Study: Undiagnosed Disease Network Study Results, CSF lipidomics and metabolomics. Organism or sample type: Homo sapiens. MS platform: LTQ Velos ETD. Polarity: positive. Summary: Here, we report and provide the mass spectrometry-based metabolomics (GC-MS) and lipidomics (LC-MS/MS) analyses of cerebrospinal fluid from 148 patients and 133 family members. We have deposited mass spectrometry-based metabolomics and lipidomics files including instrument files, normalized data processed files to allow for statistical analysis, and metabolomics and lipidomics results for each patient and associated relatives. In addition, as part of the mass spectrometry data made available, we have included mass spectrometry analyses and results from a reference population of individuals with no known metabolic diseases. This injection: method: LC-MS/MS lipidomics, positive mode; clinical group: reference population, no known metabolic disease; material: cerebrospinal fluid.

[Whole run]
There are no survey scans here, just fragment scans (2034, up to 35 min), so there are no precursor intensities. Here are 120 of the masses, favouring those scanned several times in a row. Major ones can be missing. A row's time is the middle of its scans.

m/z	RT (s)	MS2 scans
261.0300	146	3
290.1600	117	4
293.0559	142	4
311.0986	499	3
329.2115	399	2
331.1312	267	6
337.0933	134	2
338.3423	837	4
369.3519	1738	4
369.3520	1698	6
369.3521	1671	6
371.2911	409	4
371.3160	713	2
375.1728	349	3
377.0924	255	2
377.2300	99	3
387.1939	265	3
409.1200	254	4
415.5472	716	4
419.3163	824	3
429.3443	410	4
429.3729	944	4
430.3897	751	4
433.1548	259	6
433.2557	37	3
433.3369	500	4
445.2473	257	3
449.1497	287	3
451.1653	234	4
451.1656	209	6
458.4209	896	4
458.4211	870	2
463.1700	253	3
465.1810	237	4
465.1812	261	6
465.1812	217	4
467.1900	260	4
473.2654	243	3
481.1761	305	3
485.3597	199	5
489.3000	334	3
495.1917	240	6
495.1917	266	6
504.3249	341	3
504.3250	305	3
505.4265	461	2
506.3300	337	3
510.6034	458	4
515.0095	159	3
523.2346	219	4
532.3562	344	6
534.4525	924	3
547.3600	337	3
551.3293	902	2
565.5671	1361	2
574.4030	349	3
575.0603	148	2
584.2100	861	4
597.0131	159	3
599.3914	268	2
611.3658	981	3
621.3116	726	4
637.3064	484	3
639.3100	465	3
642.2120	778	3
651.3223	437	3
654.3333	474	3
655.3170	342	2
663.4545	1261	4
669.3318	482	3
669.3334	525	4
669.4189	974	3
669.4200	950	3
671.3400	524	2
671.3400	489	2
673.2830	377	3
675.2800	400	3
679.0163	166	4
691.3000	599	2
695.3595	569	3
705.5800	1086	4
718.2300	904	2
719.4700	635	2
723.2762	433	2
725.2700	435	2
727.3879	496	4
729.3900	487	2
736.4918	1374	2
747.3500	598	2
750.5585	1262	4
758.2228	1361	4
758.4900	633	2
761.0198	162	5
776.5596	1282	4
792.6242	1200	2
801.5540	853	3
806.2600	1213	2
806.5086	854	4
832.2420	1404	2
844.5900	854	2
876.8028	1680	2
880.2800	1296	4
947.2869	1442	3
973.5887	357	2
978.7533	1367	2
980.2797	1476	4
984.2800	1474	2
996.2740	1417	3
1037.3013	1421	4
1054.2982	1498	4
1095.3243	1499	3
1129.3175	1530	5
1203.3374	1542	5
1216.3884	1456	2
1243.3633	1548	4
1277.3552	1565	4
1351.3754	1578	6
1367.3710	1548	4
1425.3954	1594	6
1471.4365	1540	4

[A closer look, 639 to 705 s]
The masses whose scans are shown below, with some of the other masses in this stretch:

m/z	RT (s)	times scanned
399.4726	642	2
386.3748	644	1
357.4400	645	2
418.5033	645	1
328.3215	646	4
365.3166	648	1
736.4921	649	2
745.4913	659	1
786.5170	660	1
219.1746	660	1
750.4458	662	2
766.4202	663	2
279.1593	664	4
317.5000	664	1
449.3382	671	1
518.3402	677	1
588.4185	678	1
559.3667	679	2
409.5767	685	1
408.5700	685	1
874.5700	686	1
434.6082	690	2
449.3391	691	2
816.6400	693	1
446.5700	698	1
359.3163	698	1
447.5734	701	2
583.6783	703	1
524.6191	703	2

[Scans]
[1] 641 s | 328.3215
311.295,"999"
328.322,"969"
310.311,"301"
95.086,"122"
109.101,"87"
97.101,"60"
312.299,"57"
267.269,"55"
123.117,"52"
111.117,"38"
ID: Likely NAE 18:0, CCCCCCCCCCCCCCCCCC(=O)NCCO or a close isomer (C20H41NO2, [M+H]+). Confidence 0.70. Class: Organonitrogen compounds.
Assigned peaks:
95.086 C7H11+
97.101 C7H13+
109.101 C8H13+
123.117 C9H15+
267.269 C18H35O+ (C2H7NO lost)
310.311 C20H40NO+ (H2O lost)
311.295 C20H39O2+ (NH3 lost)
328.322 precursor

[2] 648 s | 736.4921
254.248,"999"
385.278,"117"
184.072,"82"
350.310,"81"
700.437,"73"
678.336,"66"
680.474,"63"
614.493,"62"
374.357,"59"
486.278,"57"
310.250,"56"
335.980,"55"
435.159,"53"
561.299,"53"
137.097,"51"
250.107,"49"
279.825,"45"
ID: [M+H]+ of C41H70NO8P; a weak lead is CCC=CCC=CCC=CCC=CCC=CCC=CCCC(=O)OCC(O)COP(=O)(O)OCCNC(=O)CCCCCCCCCCCCC or something close to it. Confidence 0.51.
Possible structures for C41H70NO8P [M+H]+ (probability):
CCC=CCC=CCC=CCC=CCC=CCC=CCCC(=O)OCC(O)COP(=O)(O)OCCNC(=O)CCCCCCCCCCCCC (0.34)
other (0.66)
Assigned peaks:
137.097 C9H13O+
254.248 C16H32NO+
385.278 C28H35N+•

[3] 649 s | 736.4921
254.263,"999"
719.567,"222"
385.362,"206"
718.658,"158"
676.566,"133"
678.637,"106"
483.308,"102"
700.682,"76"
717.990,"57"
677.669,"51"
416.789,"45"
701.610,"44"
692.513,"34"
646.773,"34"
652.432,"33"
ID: Tentative composition C41H71NO8P+. Much of the strong signal is not assigned to this ion.

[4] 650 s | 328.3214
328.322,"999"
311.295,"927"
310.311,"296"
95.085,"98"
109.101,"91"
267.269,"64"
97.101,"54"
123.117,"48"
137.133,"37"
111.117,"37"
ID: Likely NAE 18:0, CCCCCCCCCCCCCCCCCC(=O)NCCO or a close isomer (C20H41NO2, [M+H]+). Confidence 0.70.
Assigned peaks:
95.085 C7H11+
97.101 C7H13+
109.101 C8H13+
123.117 C9H15+
137.133 C10H17+
267.269 C18H35O+ (C2H7NO lost)
310.311 C20H40NO+ (H2O lost)
311.295 C20H39O2+ (NH3 lost)
328.322 precursor

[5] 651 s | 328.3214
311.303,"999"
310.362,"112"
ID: Ion formula C20H42NO2+; adduct and structure open. Much of the strong signal is not assigned to this ion.

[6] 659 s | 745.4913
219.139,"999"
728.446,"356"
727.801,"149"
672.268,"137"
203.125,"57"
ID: [M+NH4]+ of C44H61N3O6; a weak lead is CC(C)(C)c1cc(O)ccc1Cn1c(=O)n(Cc2cc(C(C)(C)C)c(O)c(C(C)(C)C)c2)c(=O)n(Cc2cc(C(C)(C)C)c(O)c(C(C)(C)C)c2)c1=O or something close to it. This ion alone may not settle the call. Confidence 0.51.
Assigned peaks:
219.139 C14H19O2+

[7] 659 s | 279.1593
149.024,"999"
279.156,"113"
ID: [M+H]+ of C16H22O4; a weak lead is Dibutyl phthalate, CCCCOC(=O)c1ccccc1C(=O)OCCCC or something close to it. Confidence 0.52. Class: Benzene and substituted derivatives.
Assigned peaks:
149.024 C8H5O3+

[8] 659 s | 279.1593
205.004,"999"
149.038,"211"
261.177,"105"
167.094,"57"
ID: Ion formula C16H23O4+; adduct and structure open. This scan alone may not settle the call. Much of the strong signal is not assigned to this ion.

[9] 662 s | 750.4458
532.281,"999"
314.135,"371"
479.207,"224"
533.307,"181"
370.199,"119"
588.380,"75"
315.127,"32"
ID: Appears at about the same time as scan 6, and the two masses fit one molecule, C44H61N3O6, as [M+NH4]+ there and [M+Na]+ here. So this ion is probably C44H61N3NaO6+.
Possible structures for C44H61N3O6 [M+Na]+ (probability):
CC(C)(C)c1cc(Cn2c(=O)n(Cc3cc(C(C)(C)C)c(O)c(C(C)(C)C)c3)c(=O)n(Cc3cc(C(C)(C)C)c(O)c(C(C)(C)C)c3)c2=O)ccc1O (0.17)
other (0.83)
Assigned peaks:
314.135 C13H20N3O6+
533.307 C37H41O3+

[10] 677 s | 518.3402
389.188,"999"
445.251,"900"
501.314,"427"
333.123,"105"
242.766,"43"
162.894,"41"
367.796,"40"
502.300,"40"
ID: Tentative composition C30H49NO4P+. This ion alone may not settle the call. Confidence 0.69.
Assigned peaks:
389.188 C22H30O4P+
445.251 C26H38O4P+ (C4H11N lost)
501.314 C30H46O4P+ (NH3 lost)

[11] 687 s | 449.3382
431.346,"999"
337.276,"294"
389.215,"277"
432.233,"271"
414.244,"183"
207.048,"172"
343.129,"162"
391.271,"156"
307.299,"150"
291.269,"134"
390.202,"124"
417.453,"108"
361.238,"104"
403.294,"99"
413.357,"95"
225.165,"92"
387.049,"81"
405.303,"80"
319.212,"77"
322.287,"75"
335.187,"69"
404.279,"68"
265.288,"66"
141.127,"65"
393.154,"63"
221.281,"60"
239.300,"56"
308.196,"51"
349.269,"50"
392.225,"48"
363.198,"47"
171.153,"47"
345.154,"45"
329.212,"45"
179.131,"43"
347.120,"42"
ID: Tentative composition C26H45N2O4+. This scan alone may not settle the call.

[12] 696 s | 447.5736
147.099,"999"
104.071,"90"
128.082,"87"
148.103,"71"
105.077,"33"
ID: By mass alone: 128.082 C5H10N3O+, 104.071 C4H10NO2+.

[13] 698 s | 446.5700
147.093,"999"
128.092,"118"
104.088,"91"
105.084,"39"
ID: Reads as siloxane background ion. This scan alone may not settle the call. Confidence 0.93.

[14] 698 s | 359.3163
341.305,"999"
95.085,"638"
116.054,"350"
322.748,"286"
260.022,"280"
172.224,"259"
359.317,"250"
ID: A weak lead: MG 18:0, C21H42O4, [M+H]+. Confidence 0.63.
Assigned peaks:
95.085 C7H11+
341.305 C21H41O3+ (H2O lost)
359.317 precursor

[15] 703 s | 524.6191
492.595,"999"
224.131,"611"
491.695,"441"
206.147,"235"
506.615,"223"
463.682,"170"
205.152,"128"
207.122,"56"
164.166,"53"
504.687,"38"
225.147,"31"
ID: Reads as inorganic or metal-containing ion. This scan alone may not settle the call. Confidence 0.78.

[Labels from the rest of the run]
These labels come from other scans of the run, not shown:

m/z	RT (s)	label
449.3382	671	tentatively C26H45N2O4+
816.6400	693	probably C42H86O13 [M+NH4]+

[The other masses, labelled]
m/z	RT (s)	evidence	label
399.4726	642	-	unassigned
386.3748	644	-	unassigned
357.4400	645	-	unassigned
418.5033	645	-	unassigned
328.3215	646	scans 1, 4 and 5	likely NAE 18:0 or an isomer, C20H41NO2 [M+H]+
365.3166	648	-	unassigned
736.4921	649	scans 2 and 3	tentatively CCC=CCC=CCC=CCC=CCC=CCC=CCCC(=O)OCC(O)COP(=O)(O)OCCNC(=O)CCCCCCCCCCCCC or an isomer, C41H70NO8P [M+H]+
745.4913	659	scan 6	tentatively CC(C)(C)c1cc(O)ccc1Cn1c(=O)n(Cc2cc(C(C)(C)C)c(O)c(C(C)(C)C)c2)c(=O)n(Cc2cc(C(C)(C)C)c(O)c(C(C)(C)C)c2)c1=O or an isomer, C44H61N3O6 [M+NH4]+, usually a lab contaminant
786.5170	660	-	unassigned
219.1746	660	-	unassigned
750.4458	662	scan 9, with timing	probably [M+Na]+ of the molecule that gives 745.4913 (C44H61N3O6), usually a lab contaminant
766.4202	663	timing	probably [M+K]+ of the molecule that gives 745.4913 (C44H61N3O6), usually a lab contaminant
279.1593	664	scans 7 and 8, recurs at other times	tentatively Dibutyl phthalate or an isomer, C16H22O4 [M+H]+, usually a lab contaminant (perhaps background, or a peak's tail)
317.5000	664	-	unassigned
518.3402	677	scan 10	tentatively C30H49NO4P+
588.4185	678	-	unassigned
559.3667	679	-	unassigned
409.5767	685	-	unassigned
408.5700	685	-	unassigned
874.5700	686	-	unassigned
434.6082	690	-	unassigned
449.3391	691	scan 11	tentatively C26H45N2O4+
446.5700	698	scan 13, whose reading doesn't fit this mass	unassigned
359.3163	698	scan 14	tentatively MG 18:0, C21H42O4 [M+H]+
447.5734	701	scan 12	unassigned
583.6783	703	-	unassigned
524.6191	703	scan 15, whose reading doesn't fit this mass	unassigned

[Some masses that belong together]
- At 659 s, 3 masses probably come from one molecule, tentatively CC(C)(C)c1cc(O)ccc1Cn1c(=O)n(Cc2cc(C(C)(C)C)c(O)c(C(C)(C)C)c2)c(=O)n(Cc2cc(C(C)(C)C)c(O)c(C(C)(C)C)c2)c1=O or an isomer (C44H61N3O6), usually a lab contaminant: 745.4913 [M+NH4]+, 750.4458 [M+Na]+ and 766.4202 [M+K]+.